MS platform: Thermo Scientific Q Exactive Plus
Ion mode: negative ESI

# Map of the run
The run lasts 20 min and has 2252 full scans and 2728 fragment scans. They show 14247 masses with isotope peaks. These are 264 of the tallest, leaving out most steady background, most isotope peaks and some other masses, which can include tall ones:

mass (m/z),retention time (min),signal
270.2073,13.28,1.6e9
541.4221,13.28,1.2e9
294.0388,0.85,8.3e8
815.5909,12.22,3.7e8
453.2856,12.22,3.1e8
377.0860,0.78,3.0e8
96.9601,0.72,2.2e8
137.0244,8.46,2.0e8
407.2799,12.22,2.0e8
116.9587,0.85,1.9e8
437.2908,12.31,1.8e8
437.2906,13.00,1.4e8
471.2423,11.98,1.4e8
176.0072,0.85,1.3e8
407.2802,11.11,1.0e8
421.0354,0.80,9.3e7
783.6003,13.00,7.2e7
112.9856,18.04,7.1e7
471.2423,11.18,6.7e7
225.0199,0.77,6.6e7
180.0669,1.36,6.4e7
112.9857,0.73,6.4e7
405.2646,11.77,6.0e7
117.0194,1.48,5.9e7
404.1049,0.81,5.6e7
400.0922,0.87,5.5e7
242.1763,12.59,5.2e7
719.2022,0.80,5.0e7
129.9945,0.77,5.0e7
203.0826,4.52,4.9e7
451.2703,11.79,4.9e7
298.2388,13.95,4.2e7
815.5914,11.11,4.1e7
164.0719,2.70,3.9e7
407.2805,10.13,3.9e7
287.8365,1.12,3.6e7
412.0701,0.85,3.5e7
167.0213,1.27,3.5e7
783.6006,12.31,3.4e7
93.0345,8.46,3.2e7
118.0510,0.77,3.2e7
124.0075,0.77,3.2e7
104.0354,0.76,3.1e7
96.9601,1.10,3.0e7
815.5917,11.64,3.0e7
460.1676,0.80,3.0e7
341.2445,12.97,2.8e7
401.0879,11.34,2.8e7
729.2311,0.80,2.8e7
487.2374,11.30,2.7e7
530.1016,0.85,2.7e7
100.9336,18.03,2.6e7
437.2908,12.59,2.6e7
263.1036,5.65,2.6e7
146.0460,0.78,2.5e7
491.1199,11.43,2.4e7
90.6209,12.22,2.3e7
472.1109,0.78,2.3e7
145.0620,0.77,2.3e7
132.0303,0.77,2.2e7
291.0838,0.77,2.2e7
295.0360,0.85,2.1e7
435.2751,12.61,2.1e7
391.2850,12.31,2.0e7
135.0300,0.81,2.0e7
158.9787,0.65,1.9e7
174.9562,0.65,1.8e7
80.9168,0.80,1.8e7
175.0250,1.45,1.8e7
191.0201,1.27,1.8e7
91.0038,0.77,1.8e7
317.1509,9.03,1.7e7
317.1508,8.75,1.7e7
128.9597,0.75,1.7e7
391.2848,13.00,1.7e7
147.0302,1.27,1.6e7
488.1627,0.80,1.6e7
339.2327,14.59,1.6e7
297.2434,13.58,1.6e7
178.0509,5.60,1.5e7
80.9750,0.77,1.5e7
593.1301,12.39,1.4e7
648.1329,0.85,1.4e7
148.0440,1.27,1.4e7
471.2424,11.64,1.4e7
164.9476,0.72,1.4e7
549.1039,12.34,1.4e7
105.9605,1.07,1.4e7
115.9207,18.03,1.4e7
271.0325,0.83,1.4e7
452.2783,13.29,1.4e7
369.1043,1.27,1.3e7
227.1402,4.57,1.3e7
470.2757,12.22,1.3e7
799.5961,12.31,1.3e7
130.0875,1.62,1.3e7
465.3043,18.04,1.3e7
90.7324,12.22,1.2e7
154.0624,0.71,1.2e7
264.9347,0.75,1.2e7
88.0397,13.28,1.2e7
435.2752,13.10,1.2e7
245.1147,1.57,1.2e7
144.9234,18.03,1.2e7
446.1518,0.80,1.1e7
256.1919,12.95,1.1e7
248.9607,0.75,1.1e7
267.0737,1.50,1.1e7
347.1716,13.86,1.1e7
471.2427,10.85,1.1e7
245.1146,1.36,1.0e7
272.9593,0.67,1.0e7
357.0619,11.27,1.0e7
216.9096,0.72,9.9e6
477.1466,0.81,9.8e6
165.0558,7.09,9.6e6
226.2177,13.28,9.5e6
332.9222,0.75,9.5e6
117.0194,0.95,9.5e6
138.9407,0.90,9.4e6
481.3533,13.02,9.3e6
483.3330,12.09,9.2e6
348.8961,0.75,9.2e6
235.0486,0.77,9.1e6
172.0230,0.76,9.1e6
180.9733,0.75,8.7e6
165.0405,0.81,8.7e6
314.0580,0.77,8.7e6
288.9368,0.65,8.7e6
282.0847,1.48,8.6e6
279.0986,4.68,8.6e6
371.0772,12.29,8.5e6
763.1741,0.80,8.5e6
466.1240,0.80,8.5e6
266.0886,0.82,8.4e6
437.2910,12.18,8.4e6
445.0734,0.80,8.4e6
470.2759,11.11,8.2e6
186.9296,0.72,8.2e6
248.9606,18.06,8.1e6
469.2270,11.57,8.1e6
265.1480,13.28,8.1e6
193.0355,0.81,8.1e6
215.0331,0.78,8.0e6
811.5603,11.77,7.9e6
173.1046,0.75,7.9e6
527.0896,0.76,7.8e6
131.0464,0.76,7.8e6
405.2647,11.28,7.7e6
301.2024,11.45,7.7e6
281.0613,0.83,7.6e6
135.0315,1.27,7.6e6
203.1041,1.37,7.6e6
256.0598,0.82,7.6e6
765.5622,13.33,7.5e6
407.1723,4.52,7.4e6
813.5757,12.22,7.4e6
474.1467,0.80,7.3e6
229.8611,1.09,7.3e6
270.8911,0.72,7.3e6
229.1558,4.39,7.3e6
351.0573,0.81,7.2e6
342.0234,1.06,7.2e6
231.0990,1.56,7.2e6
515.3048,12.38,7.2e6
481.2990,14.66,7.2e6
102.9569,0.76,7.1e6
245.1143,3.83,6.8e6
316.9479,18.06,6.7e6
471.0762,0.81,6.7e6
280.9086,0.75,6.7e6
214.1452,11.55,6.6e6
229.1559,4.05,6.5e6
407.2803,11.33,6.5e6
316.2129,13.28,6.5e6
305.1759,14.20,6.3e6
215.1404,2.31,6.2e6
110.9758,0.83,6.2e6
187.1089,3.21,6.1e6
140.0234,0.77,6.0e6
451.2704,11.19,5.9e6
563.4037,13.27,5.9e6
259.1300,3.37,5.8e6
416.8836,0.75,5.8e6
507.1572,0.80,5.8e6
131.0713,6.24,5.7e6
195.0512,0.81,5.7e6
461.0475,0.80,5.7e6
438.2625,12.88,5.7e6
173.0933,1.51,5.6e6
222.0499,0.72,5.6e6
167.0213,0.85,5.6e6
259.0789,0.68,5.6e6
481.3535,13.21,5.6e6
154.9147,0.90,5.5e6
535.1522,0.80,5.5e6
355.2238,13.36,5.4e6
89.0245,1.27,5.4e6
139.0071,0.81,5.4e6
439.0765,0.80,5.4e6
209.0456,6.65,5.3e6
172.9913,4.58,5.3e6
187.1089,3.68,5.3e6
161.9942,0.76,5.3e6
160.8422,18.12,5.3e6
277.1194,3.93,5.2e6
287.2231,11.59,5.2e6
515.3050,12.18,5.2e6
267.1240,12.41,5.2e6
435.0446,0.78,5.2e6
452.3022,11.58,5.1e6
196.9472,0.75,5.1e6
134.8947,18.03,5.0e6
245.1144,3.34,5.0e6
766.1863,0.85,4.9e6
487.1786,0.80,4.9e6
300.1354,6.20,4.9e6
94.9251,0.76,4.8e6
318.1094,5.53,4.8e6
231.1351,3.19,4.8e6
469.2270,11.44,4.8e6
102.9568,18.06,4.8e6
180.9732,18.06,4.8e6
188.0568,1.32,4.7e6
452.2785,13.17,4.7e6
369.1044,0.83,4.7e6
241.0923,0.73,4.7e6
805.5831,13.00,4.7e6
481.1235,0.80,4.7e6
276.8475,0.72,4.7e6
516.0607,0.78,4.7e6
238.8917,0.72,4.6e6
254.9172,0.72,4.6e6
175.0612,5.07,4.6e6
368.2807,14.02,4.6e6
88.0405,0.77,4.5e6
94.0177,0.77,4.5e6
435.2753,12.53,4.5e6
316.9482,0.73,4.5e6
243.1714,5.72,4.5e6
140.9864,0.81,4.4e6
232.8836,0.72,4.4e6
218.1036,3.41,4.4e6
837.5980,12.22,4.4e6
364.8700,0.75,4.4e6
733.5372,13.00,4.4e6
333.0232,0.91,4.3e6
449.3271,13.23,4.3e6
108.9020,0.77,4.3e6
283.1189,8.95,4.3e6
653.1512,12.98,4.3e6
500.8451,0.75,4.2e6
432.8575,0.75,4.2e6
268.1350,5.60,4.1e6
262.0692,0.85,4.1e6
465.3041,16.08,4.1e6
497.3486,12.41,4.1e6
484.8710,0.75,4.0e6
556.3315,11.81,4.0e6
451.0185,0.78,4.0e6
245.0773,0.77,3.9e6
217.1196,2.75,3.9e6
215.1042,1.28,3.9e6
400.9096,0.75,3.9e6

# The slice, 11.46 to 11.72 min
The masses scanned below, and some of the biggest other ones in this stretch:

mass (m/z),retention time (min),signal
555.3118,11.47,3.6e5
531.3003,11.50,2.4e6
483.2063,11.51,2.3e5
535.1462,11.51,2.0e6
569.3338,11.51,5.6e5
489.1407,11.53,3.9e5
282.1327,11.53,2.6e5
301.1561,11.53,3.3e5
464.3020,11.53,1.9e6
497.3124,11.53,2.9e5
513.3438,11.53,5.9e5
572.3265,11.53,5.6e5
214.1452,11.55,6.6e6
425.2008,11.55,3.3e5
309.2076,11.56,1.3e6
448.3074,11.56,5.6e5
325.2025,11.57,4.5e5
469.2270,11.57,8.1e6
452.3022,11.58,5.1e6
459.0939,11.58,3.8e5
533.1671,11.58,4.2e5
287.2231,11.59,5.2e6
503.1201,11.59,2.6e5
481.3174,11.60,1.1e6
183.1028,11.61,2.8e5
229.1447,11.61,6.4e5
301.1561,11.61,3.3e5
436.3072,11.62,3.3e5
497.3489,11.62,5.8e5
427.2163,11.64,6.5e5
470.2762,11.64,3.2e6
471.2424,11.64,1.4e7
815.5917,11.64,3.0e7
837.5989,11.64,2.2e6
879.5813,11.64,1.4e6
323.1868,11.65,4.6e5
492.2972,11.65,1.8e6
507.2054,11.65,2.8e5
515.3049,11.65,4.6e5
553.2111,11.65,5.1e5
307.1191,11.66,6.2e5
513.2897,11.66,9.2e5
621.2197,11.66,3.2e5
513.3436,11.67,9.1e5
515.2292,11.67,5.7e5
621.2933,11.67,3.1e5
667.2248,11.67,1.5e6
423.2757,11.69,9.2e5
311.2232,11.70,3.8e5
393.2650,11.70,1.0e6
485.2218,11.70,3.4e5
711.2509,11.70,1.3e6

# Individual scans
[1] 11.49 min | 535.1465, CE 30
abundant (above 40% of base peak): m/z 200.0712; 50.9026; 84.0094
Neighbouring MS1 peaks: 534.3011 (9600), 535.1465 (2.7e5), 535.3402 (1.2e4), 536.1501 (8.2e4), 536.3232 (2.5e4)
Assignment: Ion formula probably C25H27O13-. A better scan would help confirm this.

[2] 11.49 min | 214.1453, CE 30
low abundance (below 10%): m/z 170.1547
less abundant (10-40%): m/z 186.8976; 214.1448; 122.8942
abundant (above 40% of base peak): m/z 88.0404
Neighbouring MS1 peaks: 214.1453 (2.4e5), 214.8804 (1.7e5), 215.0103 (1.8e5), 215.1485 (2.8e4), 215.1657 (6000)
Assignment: C11H20NO3-; most likely C11H21NO3 as [M-H]-. No structure assigned. Estimated probability 0.81. Class: Carboxylic acids and derivatives.
Annotated peaks: 214.1448 C11H20NO3- (precursor) | 170.1547 C10H20NO- | 88.0404 C3H6NO2-
Candidates for C11H21NO3 [M-H]-, with the chance of each: 0.20 Ala-C8:0, CCCCCCCC(=O)NC(C)C(=O)O | 0.12 2-[methyl(octanoyl)amino]acetic acid, CCCCCCCC(=O)N(C)CC(=O)O | 0.68 something else

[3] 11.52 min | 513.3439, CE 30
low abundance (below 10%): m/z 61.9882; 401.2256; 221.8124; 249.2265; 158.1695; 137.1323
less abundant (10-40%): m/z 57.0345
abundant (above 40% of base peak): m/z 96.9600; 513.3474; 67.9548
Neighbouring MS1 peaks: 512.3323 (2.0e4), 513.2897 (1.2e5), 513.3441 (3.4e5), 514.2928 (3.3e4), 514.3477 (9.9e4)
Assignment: The ion is C28H49O8-. A better scan would help confirm this.

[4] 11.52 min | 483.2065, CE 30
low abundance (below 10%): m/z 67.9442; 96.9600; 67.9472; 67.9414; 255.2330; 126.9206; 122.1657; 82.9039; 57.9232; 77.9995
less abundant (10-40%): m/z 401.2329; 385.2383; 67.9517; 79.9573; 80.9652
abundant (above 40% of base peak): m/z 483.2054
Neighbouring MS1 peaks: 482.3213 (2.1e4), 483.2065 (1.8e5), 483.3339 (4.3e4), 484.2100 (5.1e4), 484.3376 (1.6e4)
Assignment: Ion formula probably C24H35O8S-. Estimated probability 0.67.
Annotated peaks: 483.2054 C24H35O8S- (precursor) | 401.2329 C24H33O5- | 385.2383 C24H33O4- | 255.2330 C16H31O2- | 96.9600 HO4S- | 80.9652 HO3S-

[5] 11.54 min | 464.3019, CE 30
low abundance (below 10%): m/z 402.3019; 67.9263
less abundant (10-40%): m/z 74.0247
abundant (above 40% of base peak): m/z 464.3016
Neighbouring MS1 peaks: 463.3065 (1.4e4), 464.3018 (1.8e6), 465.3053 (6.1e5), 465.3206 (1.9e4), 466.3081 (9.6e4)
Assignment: C26H42NO6-; most likely C26H43NO6 as [M-H]-. No structure assigned. Estimated probability 0.99. Class: Steroids and steroid derivatives.
Annotated peaks: 464.3016 C26H42NO6- (precursor) | 402.3019 C25H40NO3- | 74.0247 C2H4NO2-
Candidates for C26H43NO6 [M-H]-, with the chance of each: 0.16 glycohyocholic acid, CC(CCC(=O)NCC(=O)O)C1CCC2C3C(O)C(O)C4CC(O)CCC4(C)C3CCC12C | 0.15 glycocholic acid, CC(CCC(=O)NCC(=O)O)C1CCC2C3C(O)CC4CC(O)CCC4(C)C3CC(O)C12C | 0.03 CC(CCC(=O)NCC(=O)O)C1CCC2C3(O)CCC4CC(O)CCC4(C)C3CC(O)C12C | 0.66 something else

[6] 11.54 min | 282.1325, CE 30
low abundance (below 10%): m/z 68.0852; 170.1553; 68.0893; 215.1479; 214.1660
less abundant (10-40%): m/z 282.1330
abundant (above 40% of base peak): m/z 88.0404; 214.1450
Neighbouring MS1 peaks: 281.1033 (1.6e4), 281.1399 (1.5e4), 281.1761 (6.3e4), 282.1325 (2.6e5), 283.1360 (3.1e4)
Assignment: Comes out with scan 2, and together they fit one molecule, C11H21NO3, as [M-H]- there and [M-H+HCOONa]- here. The ion is then C12H21NNaO5-.
Annotated peaks: 282.1330 C12H21NNaO5- (precursor) | 214.1450 C11H20NO3- | 170.1553 C10H20NO- | 88.0404 C3H6NO2-

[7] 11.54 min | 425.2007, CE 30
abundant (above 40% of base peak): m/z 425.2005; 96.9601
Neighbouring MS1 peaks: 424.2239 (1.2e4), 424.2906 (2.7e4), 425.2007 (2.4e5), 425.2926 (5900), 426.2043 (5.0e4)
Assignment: C22H33O6S-; most likely C22H34O6S as [M-H]-. No structure assigned. Estimated probability 0.71.
Annotated peaks: 425.2005 C22H33O6S- (precursor) | 96.9601 HO4S-
Candidates for C22H34O6S [M-H]-, with the chance of each: 0.26 CC(OS(=O)(=O)O)C1CCC2C3CCC4CC(C(=O)O)=CCC4(C)C3CCC12C | 0.74 something else

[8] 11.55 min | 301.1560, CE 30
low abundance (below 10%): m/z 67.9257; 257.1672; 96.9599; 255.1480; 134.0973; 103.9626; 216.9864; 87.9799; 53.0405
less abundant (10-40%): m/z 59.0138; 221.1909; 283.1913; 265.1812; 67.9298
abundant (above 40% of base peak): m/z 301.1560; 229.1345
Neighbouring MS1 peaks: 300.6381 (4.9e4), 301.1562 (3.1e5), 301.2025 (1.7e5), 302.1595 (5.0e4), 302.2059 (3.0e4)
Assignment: Ion formula probably C17H21N2O3-.

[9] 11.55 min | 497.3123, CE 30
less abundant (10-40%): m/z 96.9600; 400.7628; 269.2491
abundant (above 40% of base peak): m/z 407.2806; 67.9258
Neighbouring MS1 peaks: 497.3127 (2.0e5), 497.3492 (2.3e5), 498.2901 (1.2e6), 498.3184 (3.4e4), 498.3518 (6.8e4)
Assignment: Likely CC(CCC(=O)OCCO)C1CCC2C3C(O)C(O)C4CC(O)CCC4(C)C3CCC12C or a close isomer (C26H44O6, [M+HCOO]-). Estimated probability 0.73. Class: Steroids and steroid derivatives. A better scan would help confirm this. The spectrum may be mixed.
Annotated peaks: 407.2806 C24H39O5- | 269.2491 C17H33O2-
Candidates for C26H44O6 [M+HCOO]-, with the chance of each: 0.41 CC(CCC(=O)OCCO)C1CCC2C3C(O)C(O)C4CC(O)CCC4(C)C3CCC12C | 0.05 CC(CCC(=O)OCCO)C1CCC2C3C(O)CC4CC(O)CCC4(C)C3CC(O)C12C (in silico) | 0.54 something else

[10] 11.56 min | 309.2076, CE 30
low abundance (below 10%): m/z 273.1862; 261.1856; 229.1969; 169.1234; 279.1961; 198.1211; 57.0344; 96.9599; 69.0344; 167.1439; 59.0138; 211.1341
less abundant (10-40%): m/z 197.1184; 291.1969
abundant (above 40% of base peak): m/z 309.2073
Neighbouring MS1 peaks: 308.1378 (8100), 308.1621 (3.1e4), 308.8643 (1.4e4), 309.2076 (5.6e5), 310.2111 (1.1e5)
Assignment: C18H29O4-; most likely C18H30O4 as [M-H]-. No structure assigned. Estimated probability 0.99. Class: Fatty Acyls.
Annotated peaks: 309.2073 C18H29O4- (precursor) | 291.1969 C18H27O3- | 279.1961 C17H27O3- | 273.1862 C18H25O2- | 261.1856 C17H25O2- | 229.1969 C17H25- | 197.1184 C11H17O3- | 169.1234 C10H17O2- | 69.0344 C4H5O- | 57.0344 C3H5O-

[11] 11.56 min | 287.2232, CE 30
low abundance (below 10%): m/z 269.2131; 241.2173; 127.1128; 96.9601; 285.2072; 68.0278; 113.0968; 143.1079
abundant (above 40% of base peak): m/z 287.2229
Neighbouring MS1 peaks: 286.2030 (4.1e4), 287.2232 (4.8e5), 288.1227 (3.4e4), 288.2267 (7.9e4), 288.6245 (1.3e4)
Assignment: The ion is C16H31O4-. Estimated probability 1.00. Class: Fatty Acyls.
Annotated peaks: 287.2229 C16H31O4- (precursor) | 269.2131 C16H29O3- | 241.2173 C15H29O2- | 143.1079 C8H15O2- | 127.1128 C8H15O- | 113.0968 C7H13O-

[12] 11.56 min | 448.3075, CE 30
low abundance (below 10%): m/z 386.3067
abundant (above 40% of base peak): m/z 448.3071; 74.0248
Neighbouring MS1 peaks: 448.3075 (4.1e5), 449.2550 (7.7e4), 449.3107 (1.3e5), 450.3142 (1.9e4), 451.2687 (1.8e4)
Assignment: C26H42NO5-; most likely C26H43NO5 as [M-H]-. No structure assigned. Estimated probability 0.99. Class: Steroids and steroid derivatives.
Annotated peaks: 448.3071 C26H42NO5- (precursor) | 386.3067 C25H40NO2- | 74.0248 C2H4NO2-
Candidates for C26H43NO5 [M-H]-, with the chance of each: 0.15 Glycohyodeoxycholic acid, CC(CCC(=O)NCC(=O)O)C1CCC2C3CC(O)C4CC(O)CCC4(C)C3CCC12C | 0.13 glycodeoxycholic acid, CC(CCC(=O)NCC(=O)O)C1CCC2C3CCC4CC(O)CCC4(C)C3CC(O)C12C | 0.08 Glycoursodeoxycholic acid, CC(CCC(=O)NCC(=O)O)C1CCC2C3C(O)CC4CC(O)CCC4(C)C3CCC12C | 0.64 something else

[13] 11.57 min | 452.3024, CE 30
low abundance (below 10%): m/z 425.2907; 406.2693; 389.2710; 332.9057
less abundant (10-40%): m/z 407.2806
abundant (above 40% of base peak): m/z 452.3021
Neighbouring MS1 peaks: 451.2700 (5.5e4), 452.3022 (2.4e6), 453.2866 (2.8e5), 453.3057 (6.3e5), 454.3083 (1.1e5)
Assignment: Neutral losses: HCN to 425.2907, CH3NO to 407.2806. Formula candidates: C25H42NO6- 0.72. The first would be C25H43NO6 as [M-H]-. Assuming C25H42NO6-: assigned product ions: 425.2907 C24H41O6-, 407.2806 C24H39O5-.

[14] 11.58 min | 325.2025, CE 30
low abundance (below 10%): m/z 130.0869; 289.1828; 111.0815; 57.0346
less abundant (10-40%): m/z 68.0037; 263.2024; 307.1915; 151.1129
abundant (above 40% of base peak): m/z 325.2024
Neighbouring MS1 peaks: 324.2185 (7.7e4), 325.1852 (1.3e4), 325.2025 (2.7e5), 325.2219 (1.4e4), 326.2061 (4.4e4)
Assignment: Ion formula probably C18H29O5-. Estimated probability 0.74.
Annotated peaks: 325.2024 C18H29O5- (precursor) | 307.1915 C18H27O4- | 263.2024 C17H27O2- | 151.1129 C10H15O- | 111.0815 C7H11O- | 57.0346 C3H5O-

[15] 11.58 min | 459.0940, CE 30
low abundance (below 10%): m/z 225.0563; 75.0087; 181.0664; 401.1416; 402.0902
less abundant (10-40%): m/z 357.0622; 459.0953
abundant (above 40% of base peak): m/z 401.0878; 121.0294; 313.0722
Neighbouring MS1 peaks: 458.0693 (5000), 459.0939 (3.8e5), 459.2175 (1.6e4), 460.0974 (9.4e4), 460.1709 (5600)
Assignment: C22H19O11-; most likely C22H20O11 as [M-H]-. No structure assigned. Estimated probability 0.92.
Annotated peaks: 459.0953 C22H19O11- (precursor) | 401.0878 C20H17O9- | 357.0622 C18H13O8- | 313.0722 C17H13O6- | 225.0563 C14H9O3- | 181.0664 C13H9O- | 121.0294 C7H5O2- | 75.0087 C2H3O3-

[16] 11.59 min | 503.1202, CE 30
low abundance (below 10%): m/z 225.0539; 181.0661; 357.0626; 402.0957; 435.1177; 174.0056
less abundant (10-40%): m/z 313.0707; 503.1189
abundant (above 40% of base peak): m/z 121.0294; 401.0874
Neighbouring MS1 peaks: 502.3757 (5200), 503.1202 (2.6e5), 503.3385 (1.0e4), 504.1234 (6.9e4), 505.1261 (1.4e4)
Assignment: The ion is C24H23O12-. Estimated probability 0.97.
Annotated peaks: 503.1189 C24H23O12- (precursor) | 401.0874 C20H17O9- | 357.0626 C18H13O8- | 313.0707 C17H13O6- | 181.0661 C13H9O- | 121.0294 C7H5O2-

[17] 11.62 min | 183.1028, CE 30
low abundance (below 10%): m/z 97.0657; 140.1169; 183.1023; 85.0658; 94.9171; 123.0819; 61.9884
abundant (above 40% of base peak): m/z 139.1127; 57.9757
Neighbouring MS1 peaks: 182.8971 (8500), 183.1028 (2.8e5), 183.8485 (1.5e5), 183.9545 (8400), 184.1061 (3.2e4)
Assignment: C10H15O3-; most likely C10H16O3 as [M-H]-. No structure assigned. Estimated probability 0.94.
Annotated peaks: 183.1023 C10H15O3- (precursor) | 139.1127 C9H15O- | 97.0657 C6H9O- | 85.0658 C5H9O-

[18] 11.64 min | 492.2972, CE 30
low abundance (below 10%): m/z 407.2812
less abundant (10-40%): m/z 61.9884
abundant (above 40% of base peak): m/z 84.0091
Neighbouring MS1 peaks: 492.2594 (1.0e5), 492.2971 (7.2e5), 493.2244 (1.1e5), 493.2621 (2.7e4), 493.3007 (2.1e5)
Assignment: The ion is best explained as C27H42NO7-.
Annotated peaks: 84.0091 C3H2NO2-

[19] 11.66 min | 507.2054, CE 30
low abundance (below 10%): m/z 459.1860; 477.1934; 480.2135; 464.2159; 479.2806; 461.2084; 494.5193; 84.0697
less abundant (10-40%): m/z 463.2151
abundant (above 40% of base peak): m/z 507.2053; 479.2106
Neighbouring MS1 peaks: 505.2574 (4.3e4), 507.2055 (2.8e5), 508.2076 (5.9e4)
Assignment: Ion formula probably C24H36NaO8S-. Another ion of the same compound would help confirm this.

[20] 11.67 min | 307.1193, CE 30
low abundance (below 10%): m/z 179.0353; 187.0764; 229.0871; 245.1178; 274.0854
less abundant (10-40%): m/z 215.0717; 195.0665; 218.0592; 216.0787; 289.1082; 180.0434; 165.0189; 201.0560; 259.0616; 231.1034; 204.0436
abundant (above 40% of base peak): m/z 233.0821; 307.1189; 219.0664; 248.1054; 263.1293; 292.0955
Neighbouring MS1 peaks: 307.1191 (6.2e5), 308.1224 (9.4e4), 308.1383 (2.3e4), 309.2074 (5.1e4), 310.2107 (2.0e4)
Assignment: The ion is C16H19O6-. Estimated probability 1.00.
Annotated peaks: 307.1189 C16H19O6- (precursor) | 292.0955 C15H16O6-• | 289.1082 C16H17O5- | 263.1293 C15H19O4- | 259.0616 C14H11O5- | 248.1054 C14H16O4-• | 245.1178 C15H17O3- | 233.0821 C13H13O4- | 231.1034 C14H15O3- | 229.0871 C14H13O3- | 219.0664 C12H11O4- | 218.0592 C12H10O4-• | 216.0787 C13H12O3-• | 215.0717 C13H11O3- | 204.0436 C11H8O4-• | 201.0560 C12H9O3- | 195.0665 C10H11O4- | 187.0764 C12H11O2- | 180.0434 C9H8O4-• | 179.0353 C9H7O4- | 165.0189 C8H5O4-

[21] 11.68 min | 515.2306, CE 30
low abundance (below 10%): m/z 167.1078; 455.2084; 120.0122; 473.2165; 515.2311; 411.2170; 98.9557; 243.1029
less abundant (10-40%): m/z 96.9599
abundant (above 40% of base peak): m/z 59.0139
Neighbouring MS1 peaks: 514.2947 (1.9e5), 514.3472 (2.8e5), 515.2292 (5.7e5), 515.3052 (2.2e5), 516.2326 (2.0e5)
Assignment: The ion is C28H35O9-. Estimated probability 0.96.
Annotated peaks: 515.2311 C28H35O9- (precursor) | 473.2165 C26H33O8- | 455.2084 C26H31O7- | 411.2170 C25H31O5- | 167.1078 C10H15O2- | 59.0139 C2H3O2-

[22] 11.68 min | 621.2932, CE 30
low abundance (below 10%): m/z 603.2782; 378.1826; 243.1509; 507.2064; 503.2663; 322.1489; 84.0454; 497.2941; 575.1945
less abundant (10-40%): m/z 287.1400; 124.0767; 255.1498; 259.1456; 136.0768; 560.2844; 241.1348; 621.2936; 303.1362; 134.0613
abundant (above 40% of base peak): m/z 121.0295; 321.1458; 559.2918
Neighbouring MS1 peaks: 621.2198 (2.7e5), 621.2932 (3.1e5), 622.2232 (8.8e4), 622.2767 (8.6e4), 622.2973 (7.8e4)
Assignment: C33H41N4O8-; most likely C33H42N4O8 as [M-H]-. No structure assigned. Estimated probability 0.93. Class: Tetrapyrroles and derivatives.
Annotated peaks: 621.2936 C33H41N4O8- (precursor) | 559.2918 C32H39N4O5- | 378.1826 C22H24N3O3- | 321.1458 C16H21N2O5- | 287.1400 C16H19N2O3- | 259.1456 C15H19N2O2- | 255.1498 C16H19N2O- | 243.1509 C15H19N2O- | 241.1348 C15H17N2O- | 136.0768 C8H10NO- | 134.0613 C8H8NO- | 124.0767 C7H10NO- | 121.0295 C7H5O2- | 84.0454 C4H6NO-

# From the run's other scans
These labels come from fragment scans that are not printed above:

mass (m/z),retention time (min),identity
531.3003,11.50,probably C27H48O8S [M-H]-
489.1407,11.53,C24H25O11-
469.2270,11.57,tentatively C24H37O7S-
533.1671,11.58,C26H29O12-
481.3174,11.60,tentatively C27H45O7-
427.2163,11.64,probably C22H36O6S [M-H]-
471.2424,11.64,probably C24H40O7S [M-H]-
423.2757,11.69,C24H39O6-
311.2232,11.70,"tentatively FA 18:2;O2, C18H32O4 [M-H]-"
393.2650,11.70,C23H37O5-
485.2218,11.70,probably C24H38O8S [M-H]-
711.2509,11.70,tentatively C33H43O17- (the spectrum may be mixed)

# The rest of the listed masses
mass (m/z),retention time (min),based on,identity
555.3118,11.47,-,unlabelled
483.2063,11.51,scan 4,tentatively C24H35O8S-
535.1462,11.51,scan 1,tentatively C25H27O13-
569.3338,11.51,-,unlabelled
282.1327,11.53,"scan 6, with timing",probably [M-H+HCOONa]- of the molecule that gives 214.1452 (C11H21NO3)
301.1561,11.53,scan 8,tentatively C17H21N2O3-
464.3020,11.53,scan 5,probably C26H43NO6 [M-H]-
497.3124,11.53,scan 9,"likely CC(CCC(=O)OCCO)C1CCC2C3C(O)C(O)C4CC(O)CCC4(C)C3CCC12C or an isomer, C26H44O6 [M+HCOO]- (the spectrum may be mixed)"
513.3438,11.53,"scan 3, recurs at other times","probably C28H49O8- (perhaps background, or a peak's tail)"
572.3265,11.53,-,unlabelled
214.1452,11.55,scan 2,probably C11H21NO3 [M-H]-
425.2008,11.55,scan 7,probably C22H34O6S [M-H]-
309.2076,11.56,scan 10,probably C18H30O4 [M-H]-
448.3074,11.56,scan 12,probably C26H43NO5 [M-H]-
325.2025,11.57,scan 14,tentatively C18H29O5-
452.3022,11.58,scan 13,unlabelled
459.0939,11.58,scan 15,probably C22H20O11 [M-H]-
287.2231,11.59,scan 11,C16H31O4-
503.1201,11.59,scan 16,C24H23O12-
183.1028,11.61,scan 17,probably C10H16O3 [M-H]-
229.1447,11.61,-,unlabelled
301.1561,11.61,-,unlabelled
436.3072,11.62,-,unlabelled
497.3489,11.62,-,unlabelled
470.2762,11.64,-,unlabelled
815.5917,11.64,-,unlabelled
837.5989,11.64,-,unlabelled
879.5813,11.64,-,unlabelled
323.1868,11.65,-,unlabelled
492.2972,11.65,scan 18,C27H42NO7-
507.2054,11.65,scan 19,tentatively C24H36NaO8S-
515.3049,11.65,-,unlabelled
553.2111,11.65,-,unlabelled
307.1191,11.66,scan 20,C16H19O6-
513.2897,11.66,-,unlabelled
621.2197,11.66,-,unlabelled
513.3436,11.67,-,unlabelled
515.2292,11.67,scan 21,C28H35O9-
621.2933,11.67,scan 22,probably C33H42N4O8 [M-H]-
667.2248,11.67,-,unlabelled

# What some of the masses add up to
- At 11.55 min, 2 masses probably come from one molecule, C11H21NO3: 214.1452 [M-H]- and 282.1327 [M-H+HCOONa]-.